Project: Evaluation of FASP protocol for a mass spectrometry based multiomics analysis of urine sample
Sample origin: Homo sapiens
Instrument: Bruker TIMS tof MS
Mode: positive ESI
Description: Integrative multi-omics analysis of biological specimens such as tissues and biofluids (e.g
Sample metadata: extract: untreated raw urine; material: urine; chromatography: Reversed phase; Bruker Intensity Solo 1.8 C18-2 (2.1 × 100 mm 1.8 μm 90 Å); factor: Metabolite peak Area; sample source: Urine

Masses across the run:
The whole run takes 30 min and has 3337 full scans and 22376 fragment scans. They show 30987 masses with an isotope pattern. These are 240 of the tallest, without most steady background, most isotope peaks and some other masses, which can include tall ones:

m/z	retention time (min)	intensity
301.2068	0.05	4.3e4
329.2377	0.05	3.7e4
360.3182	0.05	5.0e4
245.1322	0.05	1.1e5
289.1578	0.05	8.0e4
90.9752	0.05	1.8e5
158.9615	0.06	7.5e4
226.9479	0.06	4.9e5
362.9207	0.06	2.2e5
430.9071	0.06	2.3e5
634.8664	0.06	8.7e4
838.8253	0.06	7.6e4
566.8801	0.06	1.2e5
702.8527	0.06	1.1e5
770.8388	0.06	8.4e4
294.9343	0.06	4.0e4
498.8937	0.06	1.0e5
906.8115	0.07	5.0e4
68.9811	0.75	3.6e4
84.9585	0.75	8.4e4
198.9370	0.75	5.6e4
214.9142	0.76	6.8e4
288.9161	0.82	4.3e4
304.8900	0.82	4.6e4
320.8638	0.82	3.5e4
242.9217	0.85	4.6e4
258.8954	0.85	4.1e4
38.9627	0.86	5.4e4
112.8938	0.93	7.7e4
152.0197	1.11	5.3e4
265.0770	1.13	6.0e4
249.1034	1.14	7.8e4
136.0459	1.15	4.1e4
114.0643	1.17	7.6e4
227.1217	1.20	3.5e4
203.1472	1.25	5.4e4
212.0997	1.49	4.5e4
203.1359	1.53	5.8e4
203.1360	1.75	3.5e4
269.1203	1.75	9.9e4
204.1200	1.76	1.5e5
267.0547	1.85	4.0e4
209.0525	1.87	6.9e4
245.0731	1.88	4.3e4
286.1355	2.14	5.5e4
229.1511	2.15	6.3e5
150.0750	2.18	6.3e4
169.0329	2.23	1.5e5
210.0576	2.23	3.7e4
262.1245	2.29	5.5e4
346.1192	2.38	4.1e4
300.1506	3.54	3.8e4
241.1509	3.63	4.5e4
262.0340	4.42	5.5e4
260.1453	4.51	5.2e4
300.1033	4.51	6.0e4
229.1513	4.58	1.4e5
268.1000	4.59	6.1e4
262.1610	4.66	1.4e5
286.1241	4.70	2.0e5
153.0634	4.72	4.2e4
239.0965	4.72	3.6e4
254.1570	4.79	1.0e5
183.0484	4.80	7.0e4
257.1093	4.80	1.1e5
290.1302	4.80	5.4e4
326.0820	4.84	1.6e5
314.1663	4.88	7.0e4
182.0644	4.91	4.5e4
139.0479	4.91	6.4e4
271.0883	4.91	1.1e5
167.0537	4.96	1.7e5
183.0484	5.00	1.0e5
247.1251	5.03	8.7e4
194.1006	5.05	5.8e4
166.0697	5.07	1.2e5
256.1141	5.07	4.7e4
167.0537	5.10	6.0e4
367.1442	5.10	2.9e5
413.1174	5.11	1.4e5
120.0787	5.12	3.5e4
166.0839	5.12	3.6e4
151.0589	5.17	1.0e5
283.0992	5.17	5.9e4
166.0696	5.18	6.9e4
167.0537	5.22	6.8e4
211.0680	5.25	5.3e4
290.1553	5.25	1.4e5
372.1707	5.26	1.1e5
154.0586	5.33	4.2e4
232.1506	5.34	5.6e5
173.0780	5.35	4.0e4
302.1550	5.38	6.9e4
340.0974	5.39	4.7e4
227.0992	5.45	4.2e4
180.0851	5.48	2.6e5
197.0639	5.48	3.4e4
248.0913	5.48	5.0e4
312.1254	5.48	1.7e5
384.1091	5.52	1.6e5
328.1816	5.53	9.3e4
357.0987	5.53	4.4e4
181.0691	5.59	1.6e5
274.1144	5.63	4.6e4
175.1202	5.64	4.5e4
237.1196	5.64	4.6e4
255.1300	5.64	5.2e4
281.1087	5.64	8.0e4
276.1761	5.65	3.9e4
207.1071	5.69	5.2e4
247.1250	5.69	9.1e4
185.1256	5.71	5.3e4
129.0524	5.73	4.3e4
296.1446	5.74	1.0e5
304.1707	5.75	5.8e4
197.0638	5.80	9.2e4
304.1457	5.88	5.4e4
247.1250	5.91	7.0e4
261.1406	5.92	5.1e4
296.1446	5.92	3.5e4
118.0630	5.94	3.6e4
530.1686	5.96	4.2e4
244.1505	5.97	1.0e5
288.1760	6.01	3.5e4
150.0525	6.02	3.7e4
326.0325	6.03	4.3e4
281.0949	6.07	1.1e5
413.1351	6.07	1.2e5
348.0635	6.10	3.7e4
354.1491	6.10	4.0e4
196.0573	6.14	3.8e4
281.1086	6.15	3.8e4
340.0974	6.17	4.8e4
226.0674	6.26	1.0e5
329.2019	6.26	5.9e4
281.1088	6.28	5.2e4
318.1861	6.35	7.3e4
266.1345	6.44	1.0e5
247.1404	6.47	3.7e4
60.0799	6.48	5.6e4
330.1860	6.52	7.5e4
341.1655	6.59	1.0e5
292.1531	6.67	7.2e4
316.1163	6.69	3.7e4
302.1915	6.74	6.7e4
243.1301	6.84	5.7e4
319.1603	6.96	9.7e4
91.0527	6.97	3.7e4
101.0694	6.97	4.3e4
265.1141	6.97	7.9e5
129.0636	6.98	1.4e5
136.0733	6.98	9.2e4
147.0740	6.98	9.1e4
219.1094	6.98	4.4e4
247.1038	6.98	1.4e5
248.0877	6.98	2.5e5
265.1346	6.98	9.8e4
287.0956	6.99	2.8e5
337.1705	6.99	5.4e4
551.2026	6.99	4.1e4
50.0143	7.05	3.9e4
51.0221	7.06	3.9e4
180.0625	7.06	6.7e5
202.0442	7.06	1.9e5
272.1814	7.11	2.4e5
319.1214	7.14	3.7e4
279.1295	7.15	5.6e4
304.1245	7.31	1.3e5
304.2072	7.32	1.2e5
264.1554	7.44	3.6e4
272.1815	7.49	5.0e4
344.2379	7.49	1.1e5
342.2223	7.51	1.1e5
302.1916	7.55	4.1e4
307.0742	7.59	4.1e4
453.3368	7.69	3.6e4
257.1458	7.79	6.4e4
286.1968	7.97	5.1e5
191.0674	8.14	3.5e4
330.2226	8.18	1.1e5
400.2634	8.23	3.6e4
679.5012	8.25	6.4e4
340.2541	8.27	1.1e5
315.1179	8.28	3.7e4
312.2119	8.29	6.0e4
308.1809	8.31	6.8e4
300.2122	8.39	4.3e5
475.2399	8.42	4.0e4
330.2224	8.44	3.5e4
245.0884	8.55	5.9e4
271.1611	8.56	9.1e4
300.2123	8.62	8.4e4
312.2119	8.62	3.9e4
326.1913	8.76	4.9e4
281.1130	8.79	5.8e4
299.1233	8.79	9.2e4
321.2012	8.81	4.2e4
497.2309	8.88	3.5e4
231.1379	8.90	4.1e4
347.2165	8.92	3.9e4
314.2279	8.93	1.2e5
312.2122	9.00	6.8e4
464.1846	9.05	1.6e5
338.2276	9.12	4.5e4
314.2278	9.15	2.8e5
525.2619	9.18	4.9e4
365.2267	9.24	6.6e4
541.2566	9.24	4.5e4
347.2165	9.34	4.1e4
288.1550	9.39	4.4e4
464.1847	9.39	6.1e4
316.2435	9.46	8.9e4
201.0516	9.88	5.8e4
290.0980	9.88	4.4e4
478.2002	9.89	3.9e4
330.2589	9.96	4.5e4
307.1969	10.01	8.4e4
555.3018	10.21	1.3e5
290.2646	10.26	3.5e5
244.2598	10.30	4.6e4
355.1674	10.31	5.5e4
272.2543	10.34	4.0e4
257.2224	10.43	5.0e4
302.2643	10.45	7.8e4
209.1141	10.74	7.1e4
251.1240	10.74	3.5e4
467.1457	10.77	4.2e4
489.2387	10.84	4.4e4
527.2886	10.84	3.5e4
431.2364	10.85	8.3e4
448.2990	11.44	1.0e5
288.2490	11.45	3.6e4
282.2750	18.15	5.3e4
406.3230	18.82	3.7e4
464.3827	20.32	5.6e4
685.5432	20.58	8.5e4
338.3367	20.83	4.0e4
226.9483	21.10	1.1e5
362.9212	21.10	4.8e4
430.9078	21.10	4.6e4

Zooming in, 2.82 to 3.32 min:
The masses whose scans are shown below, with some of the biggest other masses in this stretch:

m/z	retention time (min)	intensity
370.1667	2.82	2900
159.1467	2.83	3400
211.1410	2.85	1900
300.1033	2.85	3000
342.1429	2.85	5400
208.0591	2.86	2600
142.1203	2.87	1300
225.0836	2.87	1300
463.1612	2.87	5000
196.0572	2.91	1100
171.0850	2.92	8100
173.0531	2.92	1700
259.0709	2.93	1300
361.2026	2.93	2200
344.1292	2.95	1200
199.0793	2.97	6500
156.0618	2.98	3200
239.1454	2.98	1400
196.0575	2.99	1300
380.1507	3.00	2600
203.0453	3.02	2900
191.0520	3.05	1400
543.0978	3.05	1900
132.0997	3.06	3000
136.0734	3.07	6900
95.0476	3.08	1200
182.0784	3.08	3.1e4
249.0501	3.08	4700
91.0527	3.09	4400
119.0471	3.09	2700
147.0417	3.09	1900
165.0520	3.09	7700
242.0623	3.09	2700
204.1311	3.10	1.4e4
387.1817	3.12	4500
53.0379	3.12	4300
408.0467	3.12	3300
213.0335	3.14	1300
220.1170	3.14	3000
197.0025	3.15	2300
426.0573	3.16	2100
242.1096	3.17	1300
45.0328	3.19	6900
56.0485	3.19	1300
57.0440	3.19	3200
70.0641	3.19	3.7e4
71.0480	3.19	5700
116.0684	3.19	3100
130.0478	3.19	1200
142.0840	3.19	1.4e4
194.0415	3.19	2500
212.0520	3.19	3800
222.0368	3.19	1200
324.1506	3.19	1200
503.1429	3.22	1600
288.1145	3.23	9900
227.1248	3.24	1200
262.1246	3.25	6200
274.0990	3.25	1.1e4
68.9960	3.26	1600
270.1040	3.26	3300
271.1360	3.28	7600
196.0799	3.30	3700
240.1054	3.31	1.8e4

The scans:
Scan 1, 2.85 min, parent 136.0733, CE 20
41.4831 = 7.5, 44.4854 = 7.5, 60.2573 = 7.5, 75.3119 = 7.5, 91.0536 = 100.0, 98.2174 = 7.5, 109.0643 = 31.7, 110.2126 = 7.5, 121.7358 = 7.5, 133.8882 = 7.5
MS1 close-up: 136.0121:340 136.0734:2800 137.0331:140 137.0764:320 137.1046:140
Ion formula C8H10NO+; adduct and structure open. This scan alone may not settle the call. (p = 0.90).
Peak formulas, by exact mass: 109.0643: C7H9O+ | 91.0536: C7H7+

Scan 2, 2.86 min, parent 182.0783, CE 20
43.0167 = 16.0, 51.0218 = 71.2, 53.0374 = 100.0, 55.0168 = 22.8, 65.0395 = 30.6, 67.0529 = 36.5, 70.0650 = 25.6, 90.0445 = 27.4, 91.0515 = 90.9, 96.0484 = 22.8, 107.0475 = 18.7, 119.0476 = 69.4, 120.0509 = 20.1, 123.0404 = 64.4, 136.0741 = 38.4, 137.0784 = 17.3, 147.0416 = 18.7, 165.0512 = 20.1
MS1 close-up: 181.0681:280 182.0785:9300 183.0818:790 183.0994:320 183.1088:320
Likely formula C9H11NO3 ([M+H]+, ion C9H12NO3+). (p = 0.96).
Peak formulas, by exact mass: 147.0416: C9H7O2+ | 136.0741: C8H10NO+ | 119.0476: C8H7O+ | 107.0475: C7H7O+ | 70.0650: C4H8N+ | 67.0529: C5H7+ | 65.0395: C5H5+ | 55.0168: C3H3O+ | 53.0374: C4H5+ | 51.0218: C4H3+ | 43.0167: C2H3O+
Ranked candidates for C9H11NO3 [M+H]+: Tyrosine, NC(Cc1ccc(O)cc1)C(=O)O: 35% | not listed: 65%

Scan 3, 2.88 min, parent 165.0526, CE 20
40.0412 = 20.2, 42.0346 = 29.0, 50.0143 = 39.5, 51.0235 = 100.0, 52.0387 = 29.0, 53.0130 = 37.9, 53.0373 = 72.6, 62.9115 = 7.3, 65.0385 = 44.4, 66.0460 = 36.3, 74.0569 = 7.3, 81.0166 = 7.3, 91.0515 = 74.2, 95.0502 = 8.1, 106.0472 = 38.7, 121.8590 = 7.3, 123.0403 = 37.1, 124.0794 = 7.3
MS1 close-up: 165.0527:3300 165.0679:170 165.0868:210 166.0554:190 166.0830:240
Appears at about the same time as scan 2, and together they fit one molecule, C9H11NO3, as [M+H]+ there and [M+H-NH3]+ here. The ion is then C9H9O3+.
Peak formulas, by exact mass: 95.0502: C6H7O+ | 65.0385: C5H5+ | 53.0373: C4H5+ | 51.0235: C4H3+

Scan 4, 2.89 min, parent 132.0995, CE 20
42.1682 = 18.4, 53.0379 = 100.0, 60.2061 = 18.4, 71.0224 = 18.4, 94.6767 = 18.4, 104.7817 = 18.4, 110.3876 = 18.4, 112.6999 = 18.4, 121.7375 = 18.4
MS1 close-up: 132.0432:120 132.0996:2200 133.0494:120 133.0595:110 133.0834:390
Ion formula C6H14NO2+; adduct and structure open. This scan alone may not settle the call. Some main peaks are unassigned, so the spectrum may be mixed.

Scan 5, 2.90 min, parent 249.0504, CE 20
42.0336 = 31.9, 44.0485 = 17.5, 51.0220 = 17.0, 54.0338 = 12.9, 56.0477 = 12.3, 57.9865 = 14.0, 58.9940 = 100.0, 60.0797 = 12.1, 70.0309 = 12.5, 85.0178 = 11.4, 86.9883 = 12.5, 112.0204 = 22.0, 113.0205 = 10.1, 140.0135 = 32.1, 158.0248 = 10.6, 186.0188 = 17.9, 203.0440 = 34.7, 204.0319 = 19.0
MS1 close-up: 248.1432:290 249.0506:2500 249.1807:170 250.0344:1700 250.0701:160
Ion formula probably C8H13N2O5S+. This scan alone may not settle the call. (p = 0.68).
Peak formulas, by exact mass: 204.0319: C7H10NO4S+ | 186.0188: C7H8NO3S+ | 158.0248: C6H8NO2S+ | 112.0204: C5H6NS+ | 86.9883: C3H3OS+ | 60.0797: C3H10N+ | 58.9940: C2H3S+ | 56.0477: C3H6N+ | 54.0338: C3H4N+ | 51.0220: C4H3+ | 44.0485: C2H6N+ | 42.0336: C2H4N+

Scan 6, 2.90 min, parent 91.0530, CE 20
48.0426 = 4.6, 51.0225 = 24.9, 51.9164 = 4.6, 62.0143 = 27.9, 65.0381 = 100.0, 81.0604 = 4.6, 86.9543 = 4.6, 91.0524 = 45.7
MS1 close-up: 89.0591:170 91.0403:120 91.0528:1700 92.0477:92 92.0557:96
Ion formula C7H7+; adduct and structure open. (p = 0.98).
Peak formulas, by exact mass: 91.0524: precursor | 65.0381: C5H5+ | 51.0225: C4H3+

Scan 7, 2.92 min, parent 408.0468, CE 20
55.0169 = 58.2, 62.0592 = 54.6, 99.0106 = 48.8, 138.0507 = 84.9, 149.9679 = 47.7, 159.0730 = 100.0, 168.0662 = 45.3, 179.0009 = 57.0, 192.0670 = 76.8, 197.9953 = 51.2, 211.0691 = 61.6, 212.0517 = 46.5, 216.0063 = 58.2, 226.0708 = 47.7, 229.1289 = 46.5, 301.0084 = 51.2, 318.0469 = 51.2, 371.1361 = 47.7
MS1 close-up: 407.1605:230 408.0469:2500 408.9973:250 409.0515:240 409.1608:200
Small ions: 62.0592 C2H8NO+, 55.0169 C3H3O+.

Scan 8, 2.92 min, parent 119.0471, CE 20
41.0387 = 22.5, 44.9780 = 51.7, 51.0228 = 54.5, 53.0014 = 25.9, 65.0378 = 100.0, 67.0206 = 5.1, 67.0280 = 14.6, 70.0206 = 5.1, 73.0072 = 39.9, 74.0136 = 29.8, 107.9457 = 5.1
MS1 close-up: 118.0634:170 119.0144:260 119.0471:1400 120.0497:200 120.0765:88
Comes out with scan 2, which has this ion among its fragments, so it may be a piece broken off in the ion source. Without that clue: Ion formula probably C8H7O+. This scan alone may not settle the call. (p = 0.86).
Peak formulas, by exact mass: 65.0378: C5H5+ | 53.0014: C3HO+ | 51.0228: C4H3+
Ranked candidates for C8H6O [M+H]+: Benzofuran, c1ccc2occc2c1: 35% | 4-but-3-en-1-ynoxybut-1-en-3-yne, C=CC#COC#CC=C: 3% | 6-methylcyclohexa-1,5-dien-3-yne-1-carbaldehyde, Cc1cc#ccc1C=O: 3% | not listed: 59%

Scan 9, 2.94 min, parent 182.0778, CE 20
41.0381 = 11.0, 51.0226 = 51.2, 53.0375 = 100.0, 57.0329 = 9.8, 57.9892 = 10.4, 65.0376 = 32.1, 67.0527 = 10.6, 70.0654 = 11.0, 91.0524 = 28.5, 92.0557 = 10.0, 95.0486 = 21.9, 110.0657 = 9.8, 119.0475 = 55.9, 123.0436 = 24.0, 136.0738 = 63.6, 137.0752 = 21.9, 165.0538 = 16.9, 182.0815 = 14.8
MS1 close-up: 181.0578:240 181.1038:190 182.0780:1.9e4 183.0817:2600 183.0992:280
Likely formula C9H11NO3 ([M+H]+, ion C9H12NO3+). (p = 0.96). Class: Carboxylic acids and derivatives.
Peak formulas, by exact mass: 182.0815: precursor | 165.0538: C9H9O3+ | 136.0738: C8H10NO+ | 123.0436: C7H7O2+ | 119.0475: C8H7O+ | 95.0486: C6H7O+ | 91.0524: C7H7+ | 70.0654: C4H8N+ | 67.0527: C5H7+ | 65.0376: C5H5+ | 57.0329: C3H5O+ | 53.0375: C4H5+ | 51.0226: C4H3+ | 41.0381: C3H5+
Ranked candidates for C9H11NO3 [M+H]+: Tyrosine, NC(Cc1ccc(O)cc1)C(=O)O: 35% | not listed: 65%

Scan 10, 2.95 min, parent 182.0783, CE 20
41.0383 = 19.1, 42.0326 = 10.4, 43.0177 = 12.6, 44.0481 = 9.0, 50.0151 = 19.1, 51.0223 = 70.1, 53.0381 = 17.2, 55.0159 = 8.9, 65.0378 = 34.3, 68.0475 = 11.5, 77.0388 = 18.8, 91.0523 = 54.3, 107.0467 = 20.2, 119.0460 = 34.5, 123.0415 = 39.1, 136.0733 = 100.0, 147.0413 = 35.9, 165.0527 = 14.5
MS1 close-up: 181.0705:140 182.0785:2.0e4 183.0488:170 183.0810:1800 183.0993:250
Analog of Metyrosine (CC(N)(Cc1ccc(O)cc1)C(=O)O); mass difference -14.0157, -CH2. Formula C9H11NO3, [M+H]+. The link is tentative.
Peak formulas, by exact mass: 165.0527: C9H9O3+ | 136.0733: C8H10NO+ | 107.0467: C7H7O+ | 91.0523: C7H7+ | 77.0388: C6H5+ | 65.0378: C5H5+ | 55.0159: C3H3O+ | 53.0381: C4H5+ | 51.0223: C4H3+ | 43.0177: C2H3O+ | 42.0326: C2H4N+ | 41.0383: C3H5+

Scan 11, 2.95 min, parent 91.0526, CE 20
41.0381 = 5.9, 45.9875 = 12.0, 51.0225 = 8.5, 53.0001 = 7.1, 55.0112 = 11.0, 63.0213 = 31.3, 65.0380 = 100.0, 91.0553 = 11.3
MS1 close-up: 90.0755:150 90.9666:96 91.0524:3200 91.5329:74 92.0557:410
Ion formula C7H7+; adduct and structure open. (p = 0.99).
Peak formulas, by exact mass: 91.0553: precursor | 65.0380: C5H5+ | 63.0213: C5H3+ | 51.0225: C4H3+ | 41.0381: C3H5+

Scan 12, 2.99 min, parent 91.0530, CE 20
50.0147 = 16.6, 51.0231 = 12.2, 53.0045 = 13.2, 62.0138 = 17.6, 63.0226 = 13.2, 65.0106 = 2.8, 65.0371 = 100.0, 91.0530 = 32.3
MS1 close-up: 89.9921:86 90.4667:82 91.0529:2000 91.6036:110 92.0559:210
Ion formula C7H7+; adduct and structure open. (p = 0.98).
Peak formulas, by exact mass: 91.0530: precursor | 65.0371: C5H5+ | 63.0226: C5H3+ | 51.0231: C4H3+

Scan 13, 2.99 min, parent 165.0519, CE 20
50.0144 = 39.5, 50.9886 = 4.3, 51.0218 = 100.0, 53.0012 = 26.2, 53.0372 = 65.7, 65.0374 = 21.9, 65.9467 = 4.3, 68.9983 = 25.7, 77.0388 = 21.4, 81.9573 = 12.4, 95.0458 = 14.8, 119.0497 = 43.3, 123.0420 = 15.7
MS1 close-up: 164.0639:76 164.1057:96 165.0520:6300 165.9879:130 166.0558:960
Comes out with scan 2, and the two masses fit one molecule, C9H11NO3, as [M+H]+ there and [M+H-NH3]+ here. That would make the ion C9H9O3+.
Peak formulas, by exact mass: 123.0420: C7H7O2+ | 119.0497: C8H7O+ | 77.0388: C6H5+ | 68.9983: C3HO2+ | 65.0374: C5H5+ | 53.0372: C4H5+ | 53.0012: C3HO+ | 51.0218: C4H3+

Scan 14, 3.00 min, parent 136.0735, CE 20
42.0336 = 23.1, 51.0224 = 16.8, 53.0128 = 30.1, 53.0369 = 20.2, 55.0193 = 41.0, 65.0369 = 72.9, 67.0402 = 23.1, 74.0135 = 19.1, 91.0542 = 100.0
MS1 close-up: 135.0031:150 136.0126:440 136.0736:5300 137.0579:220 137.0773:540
Elutes with scan 2, whose fragments include this mass, so it may be a piece broken off in the ion source. From this scan alone: Ion formula C8H10NO+; adduct and structure open. (p = 1.00).
Peak formulas, by exact mass: 91.0542: C7H7+ | 65.0369: C5H5+ | 55.0193: C3H3O+ | 53.0369: C4H5+ | 51.0224: C4H3+ | 42.0336: C2H4N+

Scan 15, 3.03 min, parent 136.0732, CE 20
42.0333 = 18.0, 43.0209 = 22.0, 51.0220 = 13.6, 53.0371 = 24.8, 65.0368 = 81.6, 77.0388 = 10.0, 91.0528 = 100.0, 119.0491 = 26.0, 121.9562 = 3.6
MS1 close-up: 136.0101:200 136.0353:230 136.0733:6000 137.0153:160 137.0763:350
Appears at about the same time as scan 2, which has this ion among its fragments, so it may be a piece formed before the scan. Without that clue: Ion formula C8H10NO+; adduct and structure open. (p = 1.00).
Peak formulas, by exact mass: 119.0491: C8H7O+ | 91.0528: C7H7+ | 77.0388: C6H5+ | 65.0368: C5H5+ | 53.0371: C4H5+ | 51.0220: C4H3+ | 42.0333: C2H4N+

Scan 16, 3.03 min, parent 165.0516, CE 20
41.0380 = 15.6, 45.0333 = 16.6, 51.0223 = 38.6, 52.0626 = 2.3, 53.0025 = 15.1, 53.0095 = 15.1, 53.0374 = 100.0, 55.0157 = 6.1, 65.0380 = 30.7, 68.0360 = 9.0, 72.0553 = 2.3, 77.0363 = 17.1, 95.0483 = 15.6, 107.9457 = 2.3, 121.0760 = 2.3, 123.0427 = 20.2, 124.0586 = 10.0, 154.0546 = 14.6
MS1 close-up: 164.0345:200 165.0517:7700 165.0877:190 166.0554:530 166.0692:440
Elutes with scan 2, and the two masses fit one molecule, C9H11NO3, as [M+H]+ there and [M+H-NH3]+ here. That would make the ion C9H9O3+.
Peak formulas, by exact mass: 123.0427: C7H7O2+ | 95.0483: C6H7O+ | 77.0363: C6H5+ | 65.0380: C5H5+ | 55.0157: C3H3O+ | 53.0374: C4H5+ | 53.0025: C3HO+ | 51.0223: C4H3+ | 45.0333: C2H5O+ | 41.0380: C3H5+

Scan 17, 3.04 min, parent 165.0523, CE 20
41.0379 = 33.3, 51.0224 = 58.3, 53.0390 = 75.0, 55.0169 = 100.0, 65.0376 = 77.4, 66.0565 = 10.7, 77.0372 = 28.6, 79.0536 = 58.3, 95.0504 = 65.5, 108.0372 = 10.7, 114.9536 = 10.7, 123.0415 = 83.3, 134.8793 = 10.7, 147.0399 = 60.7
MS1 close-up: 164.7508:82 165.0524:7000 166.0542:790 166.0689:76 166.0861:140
Comes out with scan 2, and the two masses fit one molecule, C9H11NO3, as [M+H]+ there and [M+H-NH3]+ here. The ion is then C9H9O3+.
Peak formulas, by exact mass: 95.0504: C6H7O+ | 79.0536: C6H7+ | 77.0372: C6H5+ | 65.0376: C5H5+ | 55.0169: C3H3O+ | 53.0390: C4H5+ | 51.0224: C4H3+ | 41.0379: C3H5+

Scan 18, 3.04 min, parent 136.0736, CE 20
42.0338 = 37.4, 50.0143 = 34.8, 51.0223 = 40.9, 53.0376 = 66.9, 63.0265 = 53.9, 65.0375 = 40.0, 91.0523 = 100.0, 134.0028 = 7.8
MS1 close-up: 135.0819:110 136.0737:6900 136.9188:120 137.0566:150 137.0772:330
Appears at about the same time as scan 2, which has this ion among its fragments, so it may be a piece broken off in the ion source. From this scan alone: Ion formula C8H10NO+; adduct and structure open. (p = 1.00).
Peak formulas, by exact mass: 91.0523: C7H7+ | 65.0375: C5H5+ | 53.0376: C4H5+ | 51.0223: C4H3+ | 42.0338: C2H4N+

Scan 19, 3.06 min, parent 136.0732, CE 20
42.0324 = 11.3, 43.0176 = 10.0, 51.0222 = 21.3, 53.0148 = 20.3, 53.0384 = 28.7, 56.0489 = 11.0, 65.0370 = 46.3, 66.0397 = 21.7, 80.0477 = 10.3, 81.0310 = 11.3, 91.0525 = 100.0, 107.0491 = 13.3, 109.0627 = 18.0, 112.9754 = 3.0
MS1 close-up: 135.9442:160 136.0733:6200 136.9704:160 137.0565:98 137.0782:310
Elutes with scan 2, whose fragments include this mass, so it may be a piece broken off in the ion source. From this scan alone: Ion formula C8H10NO+; adduct and structure open. (p = 1.00).
Peak formulas, by exact mass: 109.0627: C7H9O+ | 107.0491: C7H7O+ | 91.0525: C7H7+ | 80.0477: C5H6N+ | 65.0370: C5H5+ | 56.0489: C3H6N+ | 53.0384: C4H5+ | 51.0222: C4H3+ | 43.0176: C2H3O+ | 42.0324: C2H4N+

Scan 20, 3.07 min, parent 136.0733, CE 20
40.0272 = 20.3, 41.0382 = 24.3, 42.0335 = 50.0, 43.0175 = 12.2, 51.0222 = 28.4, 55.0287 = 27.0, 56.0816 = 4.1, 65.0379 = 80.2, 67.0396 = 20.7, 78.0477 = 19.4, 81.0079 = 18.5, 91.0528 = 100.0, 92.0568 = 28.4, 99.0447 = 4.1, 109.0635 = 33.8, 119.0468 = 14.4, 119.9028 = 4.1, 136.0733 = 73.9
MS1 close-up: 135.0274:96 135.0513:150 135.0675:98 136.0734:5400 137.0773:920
This mass peaks at the same time as that of scan 2, whose fragments include this mass, so it may be a piece broken off in the ion source. Going by this scan only: Ion formula C8H10NO+; adduct and structure open. This scan alone may not settle the call. (p = 0.96).
Peak formulas, by exact mass: 136.0733: precursor | 119.0468: C8H7O+ | 109.0635: C7H9O+ | 91.0528: C7H7+ | 65.0379: C5H5+ | 51.0222: C4H3+ | 43.0175: C2H3O+ | 42.0335: C2H4N+ | 41.0382: C3H5+

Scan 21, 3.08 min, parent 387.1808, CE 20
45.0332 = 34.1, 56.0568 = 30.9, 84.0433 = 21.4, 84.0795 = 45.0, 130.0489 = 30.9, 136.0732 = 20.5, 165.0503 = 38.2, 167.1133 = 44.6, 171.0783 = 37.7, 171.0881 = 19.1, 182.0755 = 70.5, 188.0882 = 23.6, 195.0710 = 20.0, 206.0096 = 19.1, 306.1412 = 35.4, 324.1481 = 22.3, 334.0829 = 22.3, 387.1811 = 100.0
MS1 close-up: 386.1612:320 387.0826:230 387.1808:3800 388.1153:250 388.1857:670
Small ions: 84.0795 C5H10N+, 45.0332 C2H5O+. Commonly read as 84.0795 (lysine or pipecolate immonium), though other structures fit.

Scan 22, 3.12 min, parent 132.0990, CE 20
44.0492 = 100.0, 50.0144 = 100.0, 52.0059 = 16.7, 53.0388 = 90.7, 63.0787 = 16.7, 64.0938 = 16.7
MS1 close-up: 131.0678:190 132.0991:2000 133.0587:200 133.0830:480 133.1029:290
Unknown.

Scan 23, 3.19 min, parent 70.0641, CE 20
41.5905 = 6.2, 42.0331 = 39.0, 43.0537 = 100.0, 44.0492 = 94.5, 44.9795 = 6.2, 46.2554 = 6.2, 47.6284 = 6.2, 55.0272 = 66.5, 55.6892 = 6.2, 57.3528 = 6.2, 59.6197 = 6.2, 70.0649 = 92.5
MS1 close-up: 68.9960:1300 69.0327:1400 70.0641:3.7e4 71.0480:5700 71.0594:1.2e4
Ion formula C4H8N+; adduct and structure open. May be an in-source fragment. (p = 0.98).
Peak formulas, by exact mass: 70.0649: precursor | 44.0492: C2H6N+ | 43.0537: C3H7+ | 42.0331: C2H4N+

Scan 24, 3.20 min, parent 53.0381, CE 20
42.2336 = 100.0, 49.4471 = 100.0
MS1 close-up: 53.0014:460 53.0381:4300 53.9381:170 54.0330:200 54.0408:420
Ion formula C4H5+; adduct and structure open. May be an in-source fragment.

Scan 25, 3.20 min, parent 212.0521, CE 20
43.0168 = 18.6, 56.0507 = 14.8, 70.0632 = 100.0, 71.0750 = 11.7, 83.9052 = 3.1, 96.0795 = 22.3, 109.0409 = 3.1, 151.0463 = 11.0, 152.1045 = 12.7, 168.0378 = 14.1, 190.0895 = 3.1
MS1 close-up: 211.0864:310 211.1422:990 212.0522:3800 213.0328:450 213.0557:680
Ion formula C9H10NO5+; adduct and structure open. May be an in-source fragment.

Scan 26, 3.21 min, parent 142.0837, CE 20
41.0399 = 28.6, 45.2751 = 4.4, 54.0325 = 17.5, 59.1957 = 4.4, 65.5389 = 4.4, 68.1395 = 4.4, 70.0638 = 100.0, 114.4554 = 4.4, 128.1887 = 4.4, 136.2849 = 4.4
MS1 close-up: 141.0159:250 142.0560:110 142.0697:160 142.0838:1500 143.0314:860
Ion formula probably C7H12NO2+. This scan alone may not settle the call. (p = 0.87).
Peak formulas, by exact mass: 70.0638: C4H8N+ | 54.0325: C3H4N+ | 41.0399: C3H5+

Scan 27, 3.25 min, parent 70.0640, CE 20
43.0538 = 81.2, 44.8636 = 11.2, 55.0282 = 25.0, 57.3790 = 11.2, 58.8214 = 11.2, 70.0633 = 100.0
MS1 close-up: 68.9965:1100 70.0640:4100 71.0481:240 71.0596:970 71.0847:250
Ion formula C4H8N+; adduct and structure open. May be an in-source fragment. (p = 0.98).
Peak formulas, by exact mass: 70.0633: precursor | 43.0538: C3H7+

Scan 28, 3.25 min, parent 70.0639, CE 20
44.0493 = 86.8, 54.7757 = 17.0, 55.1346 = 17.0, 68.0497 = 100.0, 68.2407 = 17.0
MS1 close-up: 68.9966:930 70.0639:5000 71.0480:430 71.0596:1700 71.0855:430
Ion formula C4H8N+; adduct and structure open. This scan alone may not settle the call.

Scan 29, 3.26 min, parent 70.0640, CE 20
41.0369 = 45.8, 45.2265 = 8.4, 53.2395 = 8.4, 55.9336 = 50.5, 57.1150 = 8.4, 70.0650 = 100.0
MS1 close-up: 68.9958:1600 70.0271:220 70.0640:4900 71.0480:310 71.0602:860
Ion formula C4H8N+; adduct and structure open. This scan alone may not settle the call.

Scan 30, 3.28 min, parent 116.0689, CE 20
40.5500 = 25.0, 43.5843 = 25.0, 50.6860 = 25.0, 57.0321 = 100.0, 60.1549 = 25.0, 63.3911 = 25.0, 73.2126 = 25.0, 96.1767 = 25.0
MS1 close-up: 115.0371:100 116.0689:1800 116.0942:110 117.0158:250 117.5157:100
Ion formula C5H10NO2+; adduct and structure open. This scan alone may not settle the call. Some main peaks are unassigned, so the spectrum may be mixed.

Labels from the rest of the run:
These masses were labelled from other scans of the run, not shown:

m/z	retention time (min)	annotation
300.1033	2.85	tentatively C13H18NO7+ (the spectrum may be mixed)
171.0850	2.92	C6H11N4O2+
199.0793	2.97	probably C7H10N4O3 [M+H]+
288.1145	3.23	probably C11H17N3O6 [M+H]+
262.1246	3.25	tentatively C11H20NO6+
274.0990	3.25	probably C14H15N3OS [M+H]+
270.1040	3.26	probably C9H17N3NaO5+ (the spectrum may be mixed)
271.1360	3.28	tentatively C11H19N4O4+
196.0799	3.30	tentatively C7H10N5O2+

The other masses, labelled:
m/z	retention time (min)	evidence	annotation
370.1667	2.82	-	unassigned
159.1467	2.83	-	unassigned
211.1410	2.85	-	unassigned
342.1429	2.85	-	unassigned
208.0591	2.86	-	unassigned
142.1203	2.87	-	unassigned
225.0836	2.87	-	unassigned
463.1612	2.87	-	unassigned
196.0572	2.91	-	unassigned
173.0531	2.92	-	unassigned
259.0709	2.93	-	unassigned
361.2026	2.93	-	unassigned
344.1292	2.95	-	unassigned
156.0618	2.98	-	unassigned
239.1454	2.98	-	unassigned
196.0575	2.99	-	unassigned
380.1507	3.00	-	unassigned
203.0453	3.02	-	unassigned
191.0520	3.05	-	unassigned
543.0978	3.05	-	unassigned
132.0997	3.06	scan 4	probably C6H14NO2+ (the spectrum may be mixed)
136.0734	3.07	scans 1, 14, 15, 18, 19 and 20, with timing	C8H10NO+, probably an in-source fragment of the molecule that gives 182.0784 (C9H11NO3)
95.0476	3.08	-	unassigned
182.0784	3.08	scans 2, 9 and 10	probably C9H11NO3 [M+H]+
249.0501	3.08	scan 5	tentatively C8H13N2O5S+
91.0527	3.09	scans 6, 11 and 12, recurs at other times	C7H7+ (perhaps background, or a peak's tail)
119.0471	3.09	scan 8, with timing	C8H7O+, probably an in-source fragment of the molecule that gives 182.0784 (C9H11NO3)
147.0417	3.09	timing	probably an in-source fragment of the molecule that gives 182.0784 (C9H11NO3)
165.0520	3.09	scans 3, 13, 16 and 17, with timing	probably [M+H-NH3]+ of the molecule that gives 182.0784 (C9H11NO3)
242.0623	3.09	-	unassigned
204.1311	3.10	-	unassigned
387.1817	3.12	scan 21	unassigned
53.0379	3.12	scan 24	probably C4H5+
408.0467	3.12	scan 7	unassigned
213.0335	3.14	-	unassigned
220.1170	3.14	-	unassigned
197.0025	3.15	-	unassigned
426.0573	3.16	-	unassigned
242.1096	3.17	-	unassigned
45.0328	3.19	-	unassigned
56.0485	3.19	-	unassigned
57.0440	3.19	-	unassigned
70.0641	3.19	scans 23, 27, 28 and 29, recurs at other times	probably C4H8N+ (perhaps background, or a peak's tail)
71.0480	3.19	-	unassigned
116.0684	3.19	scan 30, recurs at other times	probably C5H10NO2+ (the spectrum may be mixed) (perhaps background, or a peak's tail)
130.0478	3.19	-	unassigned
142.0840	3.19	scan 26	tentatively C7H12NO2+
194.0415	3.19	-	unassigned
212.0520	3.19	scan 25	probably C9H10NO5+
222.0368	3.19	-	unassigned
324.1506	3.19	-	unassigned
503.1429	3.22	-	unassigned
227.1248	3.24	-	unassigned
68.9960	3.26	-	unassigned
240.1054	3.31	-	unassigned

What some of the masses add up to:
- At 3.08 min, 5 masses probably come from one molecule, C9H11NO3: 182.0784 [M+H]+, 165.0520 [M+H-NH3]+, 119.0471 fragment, 136.0734 fragment and 147.0417 fragment.